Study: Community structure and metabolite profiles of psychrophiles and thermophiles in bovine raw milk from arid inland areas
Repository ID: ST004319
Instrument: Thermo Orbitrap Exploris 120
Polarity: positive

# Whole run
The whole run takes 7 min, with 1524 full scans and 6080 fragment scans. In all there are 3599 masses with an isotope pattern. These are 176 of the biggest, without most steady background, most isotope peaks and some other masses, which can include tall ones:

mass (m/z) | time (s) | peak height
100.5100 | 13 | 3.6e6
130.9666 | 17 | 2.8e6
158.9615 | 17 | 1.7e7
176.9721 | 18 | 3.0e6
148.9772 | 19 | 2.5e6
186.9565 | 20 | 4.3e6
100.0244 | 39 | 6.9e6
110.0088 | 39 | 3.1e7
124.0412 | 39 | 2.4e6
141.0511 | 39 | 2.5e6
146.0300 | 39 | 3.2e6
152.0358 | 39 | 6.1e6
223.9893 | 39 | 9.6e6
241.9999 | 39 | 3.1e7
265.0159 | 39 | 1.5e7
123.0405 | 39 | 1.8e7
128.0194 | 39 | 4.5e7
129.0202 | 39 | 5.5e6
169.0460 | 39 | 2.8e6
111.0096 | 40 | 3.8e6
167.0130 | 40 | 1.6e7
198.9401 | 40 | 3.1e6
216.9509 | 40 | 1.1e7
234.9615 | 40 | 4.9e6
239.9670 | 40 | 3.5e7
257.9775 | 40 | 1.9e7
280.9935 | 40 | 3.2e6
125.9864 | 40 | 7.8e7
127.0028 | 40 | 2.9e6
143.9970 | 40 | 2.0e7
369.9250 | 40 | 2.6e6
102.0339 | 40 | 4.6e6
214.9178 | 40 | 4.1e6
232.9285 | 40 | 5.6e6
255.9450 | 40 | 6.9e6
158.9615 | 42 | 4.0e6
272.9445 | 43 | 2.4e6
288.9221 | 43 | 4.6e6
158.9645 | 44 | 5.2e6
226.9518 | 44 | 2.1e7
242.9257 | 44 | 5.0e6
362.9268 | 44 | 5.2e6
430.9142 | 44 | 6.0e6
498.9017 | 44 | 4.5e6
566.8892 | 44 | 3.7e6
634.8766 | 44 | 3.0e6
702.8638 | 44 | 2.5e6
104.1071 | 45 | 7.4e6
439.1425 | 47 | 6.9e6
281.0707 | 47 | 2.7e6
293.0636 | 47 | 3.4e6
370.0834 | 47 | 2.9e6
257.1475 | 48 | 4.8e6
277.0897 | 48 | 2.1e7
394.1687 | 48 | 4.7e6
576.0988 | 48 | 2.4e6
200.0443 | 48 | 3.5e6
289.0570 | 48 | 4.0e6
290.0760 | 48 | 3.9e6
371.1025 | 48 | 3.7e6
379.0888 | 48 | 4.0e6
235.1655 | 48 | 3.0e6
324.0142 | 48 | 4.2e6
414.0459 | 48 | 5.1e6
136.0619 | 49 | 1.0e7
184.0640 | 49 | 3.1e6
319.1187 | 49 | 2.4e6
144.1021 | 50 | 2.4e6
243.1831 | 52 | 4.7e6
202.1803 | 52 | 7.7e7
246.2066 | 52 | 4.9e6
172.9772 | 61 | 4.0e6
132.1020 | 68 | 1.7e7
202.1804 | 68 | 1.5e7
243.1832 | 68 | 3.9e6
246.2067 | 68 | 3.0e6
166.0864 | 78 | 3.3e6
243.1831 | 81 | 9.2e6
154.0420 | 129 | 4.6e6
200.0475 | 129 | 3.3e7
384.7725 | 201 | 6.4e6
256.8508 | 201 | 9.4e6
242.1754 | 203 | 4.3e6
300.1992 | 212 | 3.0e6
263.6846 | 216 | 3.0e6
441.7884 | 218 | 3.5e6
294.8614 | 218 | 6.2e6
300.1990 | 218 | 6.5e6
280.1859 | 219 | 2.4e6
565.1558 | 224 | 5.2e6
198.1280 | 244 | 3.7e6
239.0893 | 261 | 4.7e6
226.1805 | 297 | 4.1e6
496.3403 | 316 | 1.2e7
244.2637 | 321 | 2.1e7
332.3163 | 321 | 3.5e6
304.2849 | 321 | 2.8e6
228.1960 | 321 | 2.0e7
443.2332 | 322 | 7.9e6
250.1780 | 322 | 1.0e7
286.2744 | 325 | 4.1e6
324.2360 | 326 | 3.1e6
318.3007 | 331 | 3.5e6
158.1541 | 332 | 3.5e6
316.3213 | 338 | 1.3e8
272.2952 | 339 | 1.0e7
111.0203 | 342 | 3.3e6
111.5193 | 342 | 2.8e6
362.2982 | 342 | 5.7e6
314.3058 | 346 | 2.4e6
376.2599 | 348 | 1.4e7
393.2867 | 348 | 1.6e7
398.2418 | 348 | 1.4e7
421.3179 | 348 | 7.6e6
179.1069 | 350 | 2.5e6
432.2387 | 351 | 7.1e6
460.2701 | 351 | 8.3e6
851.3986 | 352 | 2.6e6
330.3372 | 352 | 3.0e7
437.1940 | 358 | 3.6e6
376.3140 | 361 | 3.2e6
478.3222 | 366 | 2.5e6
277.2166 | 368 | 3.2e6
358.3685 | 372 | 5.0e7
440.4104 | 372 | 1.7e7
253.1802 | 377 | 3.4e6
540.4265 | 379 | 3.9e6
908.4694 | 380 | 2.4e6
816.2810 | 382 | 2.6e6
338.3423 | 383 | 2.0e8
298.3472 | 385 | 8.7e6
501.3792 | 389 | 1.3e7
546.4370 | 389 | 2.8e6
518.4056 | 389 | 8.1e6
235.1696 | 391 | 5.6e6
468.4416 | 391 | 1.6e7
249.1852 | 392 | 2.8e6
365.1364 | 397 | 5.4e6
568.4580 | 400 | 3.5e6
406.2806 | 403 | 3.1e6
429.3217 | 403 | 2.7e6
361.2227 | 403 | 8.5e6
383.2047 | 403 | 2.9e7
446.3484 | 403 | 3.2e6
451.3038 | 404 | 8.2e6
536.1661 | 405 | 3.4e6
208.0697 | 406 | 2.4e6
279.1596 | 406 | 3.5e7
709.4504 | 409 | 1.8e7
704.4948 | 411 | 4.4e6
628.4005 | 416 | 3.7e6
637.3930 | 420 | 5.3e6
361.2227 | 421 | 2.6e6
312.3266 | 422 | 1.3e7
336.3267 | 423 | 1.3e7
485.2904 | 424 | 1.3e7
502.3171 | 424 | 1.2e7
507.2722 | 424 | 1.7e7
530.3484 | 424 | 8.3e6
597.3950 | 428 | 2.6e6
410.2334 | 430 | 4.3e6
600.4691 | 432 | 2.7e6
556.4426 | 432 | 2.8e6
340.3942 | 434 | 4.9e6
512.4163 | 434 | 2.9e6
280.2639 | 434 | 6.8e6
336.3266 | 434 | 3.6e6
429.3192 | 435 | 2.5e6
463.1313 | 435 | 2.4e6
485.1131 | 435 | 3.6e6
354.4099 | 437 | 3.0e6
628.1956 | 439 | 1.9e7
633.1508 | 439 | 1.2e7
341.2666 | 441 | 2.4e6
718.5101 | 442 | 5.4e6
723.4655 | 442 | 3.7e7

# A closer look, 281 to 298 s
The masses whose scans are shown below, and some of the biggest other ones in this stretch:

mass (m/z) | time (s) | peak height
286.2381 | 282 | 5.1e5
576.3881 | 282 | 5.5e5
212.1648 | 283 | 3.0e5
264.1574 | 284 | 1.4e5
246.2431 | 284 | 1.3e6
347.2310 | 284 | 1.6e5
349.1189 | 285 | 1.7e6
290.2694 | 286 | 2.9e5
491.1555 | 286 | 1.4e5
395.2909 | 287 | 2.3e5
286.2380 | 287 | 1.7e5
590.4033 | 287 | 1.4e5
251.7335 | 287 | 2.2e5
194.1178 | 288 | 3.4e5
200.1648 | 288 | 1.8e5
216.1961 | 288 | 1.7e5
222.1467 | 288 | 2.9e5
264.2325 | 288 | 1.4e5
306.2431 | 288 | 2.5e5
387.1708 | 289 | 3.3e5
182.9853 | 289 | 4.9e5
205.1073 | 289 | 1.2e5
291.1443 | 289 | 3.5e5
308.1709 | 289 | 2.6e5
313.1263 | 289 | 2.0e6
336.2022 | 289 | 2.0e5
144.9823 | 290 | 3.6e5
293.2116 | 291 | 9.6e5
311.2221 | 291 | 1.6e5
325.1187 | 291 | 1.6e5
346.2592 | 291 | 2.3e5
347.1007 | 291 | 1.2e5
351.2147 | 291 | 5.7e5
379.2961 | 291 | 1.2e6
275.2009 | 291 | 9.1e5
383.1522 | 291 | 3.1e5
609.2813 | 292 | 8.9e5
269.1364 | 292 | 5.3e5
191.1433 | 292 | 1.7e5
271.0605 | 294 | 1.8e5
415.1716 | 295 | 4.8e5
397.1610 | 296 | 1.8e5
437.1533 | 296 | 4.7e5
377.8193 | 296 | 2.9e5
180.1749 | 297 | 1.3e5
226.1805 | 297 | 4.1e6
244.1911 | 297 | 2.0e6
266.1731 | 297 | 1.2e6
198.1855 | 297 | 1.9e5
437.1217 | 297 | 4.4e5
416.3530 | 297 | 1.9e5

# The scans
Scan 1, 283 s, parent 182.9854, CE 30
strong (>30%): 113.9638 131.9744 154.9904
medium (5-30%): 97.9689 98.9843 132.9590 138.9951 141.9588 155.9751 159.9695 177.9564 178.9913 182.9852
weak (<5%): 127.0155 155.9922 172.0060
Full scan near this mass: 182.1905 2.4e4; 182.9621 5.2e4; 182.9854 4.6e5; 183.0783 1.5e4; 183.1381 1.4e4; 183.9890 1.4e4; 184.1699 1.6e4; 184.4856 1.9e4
Reads as inorganic or metal-containing ion. Confidence 0.80.

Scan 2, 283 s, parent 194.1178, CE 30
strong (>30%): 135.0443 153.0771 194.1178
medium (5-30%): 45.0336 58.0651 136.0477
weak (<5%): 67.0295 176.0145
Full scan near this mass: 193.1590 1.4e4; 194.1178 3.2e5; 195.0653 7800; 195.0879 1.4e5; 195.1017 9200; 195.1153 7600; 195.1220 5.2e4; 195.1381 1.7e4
Likely formula C11H15NO2 ([M+H]+, ion C11H16NO2+). Confidence 0.79.
Possible structures for C11H15NO2 [M+H]+ (probability):
1,3-Benzodioxolylbutanamine, CCC(N)Cc1ccc2c(c1)OCO2 9%
CNC(C)Cc1cccc(C(=O)O)c1 (in silico) 4%
something else 87%
Peak assignments:
45.0336: C2H5O+
58.0651: C3H8N+
135.0443: C8H7O2+ (C3H9N lost)
194.1178: precursor

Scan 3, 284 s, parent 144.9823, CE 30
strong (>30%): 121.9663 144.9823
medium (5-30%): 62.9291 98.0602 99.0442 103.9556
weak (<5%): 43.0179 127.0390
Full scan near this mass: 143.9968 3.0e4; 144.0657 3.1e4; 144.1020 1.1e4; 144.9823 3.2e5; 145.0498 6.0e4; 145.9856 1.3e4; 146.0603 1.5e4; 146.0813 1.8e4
Reads as inorganic or metal-containing ion. Confidence 0.80.

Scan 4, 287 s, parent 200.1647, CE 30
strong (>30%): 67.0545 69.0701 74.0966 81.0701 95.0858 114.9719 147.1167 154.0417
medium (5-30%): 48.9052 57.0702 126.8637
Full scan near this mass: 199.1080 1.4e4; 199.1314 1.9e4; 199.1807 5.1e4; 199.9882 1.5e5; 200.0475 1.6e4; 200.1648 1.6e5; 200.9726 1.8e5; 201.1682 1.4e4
Ion formula C11H22NO2+; adduct and structure open. Confidence 1.00.
Peak assignments:
57.0702: C4H9+
67.0545: C5H7+
69.0701: C5H9+
81.0701: C6H9+
95.0858: C7H11+
147.1167: C11H15+ (2 H2O + NH3 lost)

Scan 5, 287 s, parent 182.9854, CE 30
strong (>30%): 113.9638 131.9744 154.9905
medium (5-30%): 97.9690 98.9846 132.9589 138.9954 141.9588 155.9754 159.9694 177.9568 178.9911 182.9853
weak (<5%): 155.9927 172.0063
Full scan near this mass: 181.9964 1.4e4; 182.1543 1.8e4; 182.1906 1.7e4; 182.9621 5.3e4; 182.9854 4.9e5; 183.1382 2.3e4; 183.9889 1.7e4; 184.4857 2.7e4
Reads as inorganic or metal-containing ion. Confidence 0.80.

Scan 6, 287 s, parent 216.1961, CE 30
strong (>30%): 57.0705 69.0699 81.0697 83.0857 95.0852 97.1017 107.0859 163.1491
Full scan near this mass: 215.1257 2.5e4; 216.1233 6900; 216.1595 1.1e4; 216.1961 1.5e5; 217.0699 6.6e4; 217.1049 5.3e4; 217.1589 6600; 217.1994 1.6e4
Ion formula C12H26NO2+; adduct and structure open. Confidence 1.00.
Peak assignments:
57.0705: C4H9+
69.0699: C5H9+
81.0697: C6H9+
83.0857: C6H11+
95.0852: C7H11+
97.1017: C7H13+
107.0859: C8H11+
163.1491: C12H19+ (2 H2O + NH3 lost)

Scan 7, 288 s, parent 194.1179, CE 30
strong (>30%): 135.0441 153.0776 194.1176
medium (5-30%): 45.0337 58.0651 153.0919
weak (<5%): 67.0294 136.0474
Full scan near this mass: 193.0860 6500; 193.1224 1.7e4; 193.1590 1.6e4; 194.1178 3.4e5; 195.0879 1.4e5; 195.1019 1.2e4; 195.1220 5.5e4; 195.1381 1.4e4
Ion formula C11H16NO2+; adduct and structure open. Confidence 0.98.
Possible structures for C11H15NO2 [M+H]+ (probability):
1,3-Benzodioxolylbutanamine, CCC(N)Cc1ccc2c(c1)OCO2 12%
something else 88%
Peak assignments:
45.0337: C2H5O+
58.0651: C3H8N+
135.0441: C8H7O2+ (C3H9N lost)
153.0919: C9H13O2+ (C2H3N lost)
194.1176: precursor

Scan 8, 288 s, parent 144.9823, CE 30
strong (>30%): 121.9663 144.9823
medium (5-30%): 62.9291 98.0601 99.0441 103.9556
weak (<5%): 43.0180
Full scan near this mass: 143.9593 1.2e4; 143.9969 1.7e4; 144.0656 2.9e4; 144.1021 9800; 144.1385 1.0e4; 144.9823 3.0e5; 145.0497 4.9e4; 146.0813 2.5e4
Reads as inorganic or metal-containing ion. This scan alone may not settle the call. Confidence 0.78.

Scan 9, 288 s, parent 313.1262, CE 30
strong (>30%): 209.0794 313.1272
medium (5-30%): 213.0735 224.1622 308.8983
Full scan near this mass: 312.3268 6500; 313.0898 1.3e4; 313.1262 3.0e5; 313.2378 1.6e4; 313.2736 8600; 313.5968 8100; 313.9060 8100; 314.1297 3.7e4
Likely formula C13H22O7 ([M+Na]+, ion C13H22NaO7+). Confidence 0.88.
Possible structures for C13H22O7 [M+Na]+ (probability):
COC(=O)CC(C)OC(=O)CC(C)OC(=O)CC(C)O 23%
something else 77%
Peak assignments:
209.0794: C9H14NaO4+
213.0735: C8H14NaO5+
313.1272: precursor

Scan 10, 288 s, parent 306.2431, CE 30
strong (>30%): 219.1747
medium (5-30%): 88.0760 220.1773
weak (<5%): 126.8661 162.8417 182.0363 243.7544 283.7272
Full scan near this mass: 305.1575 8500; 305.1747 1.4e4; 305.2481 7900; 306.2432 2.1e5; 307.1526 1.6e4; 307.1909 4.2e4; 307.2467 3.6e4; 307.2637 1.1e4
Ion formula C19H32NO2+; adduct and structure open. Confidence 1.00. Likely class: Benzene and substituted derivatives.
Peak assignments:
88.0760: C4H10NO+
219.1747: C15H23O+ (C4H9NO lost)

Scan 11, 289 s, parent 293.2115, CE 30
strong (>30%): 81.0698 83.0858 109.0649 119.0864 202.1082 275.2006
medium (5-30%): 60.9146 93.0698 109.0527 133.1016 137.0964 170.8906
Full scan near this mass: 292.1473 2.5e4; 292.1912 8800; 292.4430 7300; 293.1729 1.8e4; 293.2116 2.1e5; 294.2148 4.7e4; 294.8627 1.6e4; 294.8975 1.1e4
Ion formula C18H29O3+; adduct and structure open. Confidence 0.99.
Possible structures for C18H28O3 [M+H]+ (probability):
FA 18:4+1O, CCC=CCC1C(=O)C=CC1CCCCCCCC(=O)O 26%
12,13(S)-EOTrE, CCC=CCC1OC1=CC=CCCCCCCCC(=O)O 4%
10-OPDA, CCC=CCC1C=CC(=O)C1CCCCCCCC(=O)O 4%
something else 66%
Peak assignments:
81.0698: C6H9+
83.0858: C6H11+
93.0698: C7H9+
109.0649: C7H9O+
119.0864: C9H11+
133.1016: C10H13+
137.0964: C9H13O+
275.2006: C18H27O2+ (H2O lost)

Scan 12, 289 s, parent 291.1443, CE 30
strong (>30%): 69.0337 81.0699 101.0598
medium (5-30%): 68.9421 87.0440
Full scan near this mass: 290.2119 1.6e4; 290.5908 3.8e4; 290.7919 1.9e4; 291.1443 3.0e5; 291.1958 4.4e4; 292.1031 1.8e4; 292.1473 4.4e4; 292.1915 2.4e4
Comes out with scan 9, and the two masses fit one molecule, C13H22O7, as [M+Na]+ there and [M+H]+ here. The ion is then C13H23O7+.
Possible structures for C13H22O7 [M+H]+ (probability):
COC(=O)CC(C)OC(=O)CC(C)OC(=O)CC(C)O 37%
something else 63%
Peak assignments:
69.0337: C4H5O+
81.0699: C6H9+
87.0440: C4H7O2+
101.0598: C5H9O2+

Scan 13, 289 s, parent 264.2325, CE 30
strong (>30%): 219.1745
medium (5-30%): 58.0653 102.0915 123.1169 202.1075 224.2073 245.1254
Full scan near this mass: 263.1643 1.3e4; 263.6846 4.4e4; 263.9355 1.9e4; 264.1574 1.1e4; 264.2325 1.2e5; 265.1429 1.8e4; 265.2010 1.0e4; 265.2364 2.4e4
Likely formula C17H29NO ([M+H]+, ion C17H30NO+). Confidence 0.90. Likely class: Benzene and substituted derivatives.
Possible structures for C17H29NO [M+H]+ (probability):
CN(C)Cc1cc(C(C)(C)C)c(O)c(C(C)(C)C)c1 17%
2,6-ditert-butyl-4-(ethylaminomethyl)phenol, CCNCc1cc(C(C)(C)C)c(O)c(C(C)(C)C)c1 6%
something else 77%
Peak assignments:
58.0653: C3H8N+
102.0915: C5H12NO+
123.1169: C9H15+
219.1745: C15H23O+ (C2H7N lost)

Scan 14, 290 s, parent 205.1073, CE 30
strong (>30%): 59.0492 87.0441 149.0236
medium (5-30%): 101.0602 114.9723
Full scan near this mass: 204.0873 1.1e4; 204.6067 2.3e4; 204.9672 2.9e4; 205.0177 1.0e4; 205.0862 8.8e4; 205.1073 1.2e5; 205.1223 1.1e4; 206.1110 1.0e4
Ion formula C9H17O5+; adduct and structure open. Confidence 0.94. The spectrum may be mixed.
Peak assignments:
59.0492: C3H7O+
87.0441: C4H7O2+
101.0602: C5H9O2+

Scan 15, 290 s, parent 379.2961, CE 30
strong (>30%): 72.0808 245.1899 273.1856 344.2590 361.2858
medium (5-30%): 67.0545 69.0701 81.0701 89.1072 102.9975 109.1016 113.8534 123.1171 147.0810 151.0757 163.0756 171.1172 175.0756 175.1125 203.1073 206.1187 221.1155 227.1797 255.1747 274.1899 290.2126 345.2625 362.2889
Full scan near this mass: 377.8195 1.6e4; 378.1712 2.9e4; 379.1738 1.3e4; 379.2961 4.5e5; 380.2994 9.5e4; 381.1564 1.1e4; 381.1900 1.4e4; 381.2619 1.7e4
Likely formula C22H38N2O3 ([M+H]+, ion C22H39N2O3+). Confidence 0.89.
Peak assignments:
67.0545: C5H7+
69.0701: C5H9+
72.0808: C4H10N+
81.0701: C6H9+
89.1072: C4H13N2+
109.1016: C8H13+
123.1171: C9H15+
147.0810: C10H11O+
151.0757: C9H11O2+
163.0756: C10H11O2+
171.1172: C13H15+
175.0756: C11H11O2+
175.1125: C12H15O+
203.1073: C13H15O2+
206.1187: C12H16NO2+
245.1899: C17H25O+
290.2126: C18H28NO2+ (C4H11NO lost)
344.2590: C22H34NO2+ (H2O + NH3 lost)
361.2858: C22H37N2O2+ (H2O lost)

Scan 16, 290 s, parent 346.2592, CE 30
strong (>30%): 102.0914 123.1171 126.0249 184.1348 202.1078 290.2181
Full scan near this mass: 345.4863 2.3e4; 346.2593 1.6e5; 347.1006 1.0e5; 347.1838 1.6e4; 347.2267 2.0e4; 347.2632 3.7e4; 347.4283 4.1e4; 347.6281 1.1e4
Ion formula probably C18H36NO5+. Confidence 0.51.
Peak assignments:
102.0914: C5H12NO+
123.1171: C9H15+
202.1078: C9H16NO4+

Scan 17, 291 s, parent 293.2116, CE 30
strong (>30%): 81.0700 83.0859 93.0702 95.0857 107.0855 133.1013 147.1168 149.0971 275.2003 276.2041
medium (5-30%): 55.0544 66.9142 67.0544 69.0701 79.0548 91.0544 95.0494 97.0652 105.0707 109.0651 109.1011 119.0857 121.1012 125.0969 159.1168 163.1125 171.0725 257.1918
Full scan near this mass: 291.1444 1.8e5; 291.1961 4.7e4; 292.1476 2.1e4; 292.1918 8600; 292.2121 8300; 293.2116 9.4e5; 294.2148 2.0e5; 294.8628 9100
Ion formula C18H29O3+; adduct and structure open. Confidence 1.00. Likely class: Fatty Acyls.
Peak assignments:
55.0544: C4H7+
67.0544: C5H7+
69.0701: C5H9+
79.0548: C6H7+
81.0700: C6H9+
83.0859: C6H11+
91.0544: C7H7+
93.0702: C7H9+
95.0494: C6H7O+
95.0857: C7H11+
97.0652: C6H9O+
105.0707: C8H9+
107.0855: C8H11+
109.0651: C7H9O+
109.1011: C8H13+
119.0857: C9H11+
121.1012: C9H13+
125.0969: C8H13O+
133.1013: C10H13+
147.1168: C11H15+
149.0971: C10H13O+
159.1168: C12H15+
163.1125: C11H15O+
275.2003: C18H27O2+ (H2O lost)

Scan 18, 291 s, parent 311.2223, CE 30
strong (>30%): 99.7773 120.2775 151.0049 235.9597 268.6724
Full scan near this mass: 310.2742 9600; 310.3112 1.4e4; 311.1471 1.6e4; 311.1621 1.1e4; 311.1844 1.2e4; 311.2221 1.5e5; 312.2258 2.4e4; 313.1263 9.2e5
Ion formula C18H31O4+; adduct and structure open. This ion alone may not settle the call. Some main peaks are unassigned, so the spectrum may be mixed.

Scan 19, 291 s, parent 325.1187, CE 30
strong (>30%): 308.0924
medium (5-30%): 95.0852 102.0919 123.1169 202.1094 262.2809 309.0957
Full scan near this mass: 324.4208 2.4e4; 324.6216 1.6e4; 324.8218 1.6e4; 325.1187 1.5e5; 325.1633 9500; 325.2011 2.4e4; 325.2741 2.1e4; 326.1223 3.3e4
Ion formula probably C18H17N2O4+. Confidence 0.74.
Peak assignments:
95.0852: C7H11+
202.1094: C12H14N2O+•
308.0924: C18H14NO4+ (NH3 lost)

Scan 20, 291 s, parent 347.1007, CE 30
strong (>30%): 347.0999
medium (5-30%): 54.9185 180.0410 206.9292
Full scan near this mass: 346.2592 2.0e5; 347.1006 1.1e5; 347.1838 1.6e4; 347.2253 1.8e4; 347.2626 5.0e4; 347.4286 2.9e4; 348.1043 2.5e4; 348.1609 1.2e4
Ion formula probably C18H16N2NaO4+. This ion alone may not settle the call. The spectrum may be mixed.

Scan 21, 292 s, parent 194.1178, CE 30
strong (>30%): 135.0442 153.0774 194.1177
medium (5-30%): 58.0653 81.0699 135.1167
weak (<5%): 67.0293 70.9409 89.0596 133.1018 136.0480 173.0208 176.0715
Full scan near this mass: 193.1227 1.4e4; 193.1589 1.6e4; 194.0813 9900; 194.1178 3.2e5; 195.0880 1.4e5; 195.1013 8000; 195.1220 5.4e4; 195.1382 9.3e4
Ion formula C11H16NO2+; adduct and structure open. Confidence 1.00.
Peak assignments:
58.0653: C3H8N+
81.0699: C6H9+
133.1018: C10H13+ (CH3NO2 lost)
135.0442: C8H7O2+ (C3H9N lost)
135.1167: C10H15+ (CHNO2 lost)
194.1177: precursor

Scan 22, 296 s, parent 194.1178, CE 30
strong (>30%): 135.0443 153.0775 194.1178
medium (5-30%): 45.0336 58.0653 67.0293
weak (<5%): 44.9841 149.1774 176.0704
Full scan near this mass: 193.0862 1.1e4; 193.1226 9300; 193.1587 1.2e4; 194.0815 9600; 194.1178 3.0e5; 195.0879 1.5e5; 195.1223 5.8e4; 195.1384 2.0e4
Ion formula C11H16NO2+; adduct and structure open. Confidence 0.97.
Possible structures for C11H15NO2 [M+H]+ (probability):
1,3-Benzodioxolylbutanamine, CCC(N)Cc1ccc2c(c1)OCO2 20%
something else 80%
Peak assignments:
45.0336: C2H5O+
58.0653: C3H8N+
135.0443: C8H7O2+ (C3H9N lost)
194.1178: precursor

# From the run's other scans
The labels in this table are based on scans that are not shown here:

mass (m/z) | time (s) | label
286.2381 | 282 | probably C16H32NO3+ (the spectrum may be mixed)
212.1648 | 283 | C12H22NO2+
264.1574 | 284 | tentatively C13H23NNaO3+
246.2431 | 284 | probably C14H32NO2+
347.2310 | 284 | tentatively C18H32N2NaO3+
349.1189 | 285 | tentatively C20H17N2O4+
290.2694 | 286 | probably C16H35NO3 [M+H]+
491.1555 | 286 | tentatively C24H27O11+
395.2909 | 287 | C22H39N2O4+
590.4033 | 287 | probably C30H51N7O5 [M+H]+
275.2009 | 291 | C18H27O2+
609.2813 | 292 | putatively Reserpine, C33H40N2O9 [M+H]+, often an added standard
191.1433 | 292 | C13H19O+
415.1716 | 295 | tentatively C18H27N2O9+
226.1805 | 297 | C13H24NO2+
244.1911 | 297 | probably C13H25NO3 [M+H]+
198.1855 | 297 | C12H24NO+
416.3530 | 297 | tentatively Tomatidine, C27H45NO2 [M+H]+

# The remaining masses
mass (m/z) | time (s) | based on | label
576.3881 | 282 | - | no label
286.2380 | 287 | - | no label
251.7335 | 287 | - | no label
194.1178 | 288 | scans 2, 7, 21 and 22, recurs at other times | probably C11H15NO2 [M+H]+ (perhaps background, or a peak's tail)
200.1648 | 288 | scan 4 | C11H22NO2+
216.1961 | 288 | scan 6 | C12H26NO2+
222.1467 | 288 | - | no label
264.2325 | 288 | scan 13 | probably C17H29NO [M+H]+
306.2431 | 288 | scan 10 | C19H32NO2+
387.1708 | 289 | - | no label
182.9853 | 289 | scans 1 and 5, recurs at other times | probably an inorganic or metal-containing ion (perhaps background, or a peak's tail)
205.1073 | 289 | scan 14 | C9H17O5+ (the spectrum may be mixed)
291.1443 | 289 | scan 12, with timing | probably [M+H]+ of the molecule that gives 313.1263 (C13H22O7)
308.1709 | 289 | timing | probably [M+NH4]+ of the molecule that gives 313.1263 (C13H22O7)
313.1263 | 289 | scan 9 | probably C13H22O7 [M+Na]+
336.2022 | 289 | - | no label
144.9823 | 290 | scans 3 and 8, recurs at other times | probably an inorganic or metal-containing ion (perhaps background, or a peak's tail)
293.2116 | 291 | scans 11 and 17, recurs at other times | C18H29O3+ (perhaps background, or a peak's tail)
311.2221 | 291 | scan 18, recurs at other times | probably C18H31O4+ (the spectrum may be mixed) (perhaps background, or a peak's tail)
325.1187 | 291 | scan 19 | tentatively C18H17N2O4+
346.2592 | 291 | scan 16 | tentatively C18H36NO5+
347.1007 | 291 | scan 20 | tentatively C18H16N2NaO4+ (the spectrum may be mixed)
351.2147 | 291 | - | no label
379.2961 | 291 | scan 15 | probably C22H38N2O3 [M+H]+
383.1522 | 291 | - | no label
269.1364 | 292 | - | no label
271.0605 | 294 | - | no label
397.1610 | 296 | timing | probably [M+H-H2O]+ of the molecule that gives 415.1716 (tentatively C18H26N2O9)
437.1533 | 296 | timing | probably [M+Na]+ of the molecule that gives 415.1716 (tentatively C18H26N2O9)
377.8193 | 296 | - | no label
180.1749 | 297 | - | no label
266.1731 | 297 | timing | probably [M+Na]+ of the molecule that gives 244.1911 (C13H25NO3)
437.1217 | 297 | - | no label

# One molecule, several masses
- At 289 s, 3 masses probably come from one molecule, C13H22O7: 313.1263 [M+Na]+, 291.1443 [M+H]+ and 308.1709 [M+NH4]+.
- At 295 s, 3 masses probably come from one molecule, C18H26N2O9: 415.1716 [M+H]+, 437.1533 [M+Na]+ and 397.1610 [M+H-H2O]+.
- At 297 s, 2 masses probably come from one molecule, C13H25NO3: 244.1911 [M+H]+ and 266.1731 [M+Na]+.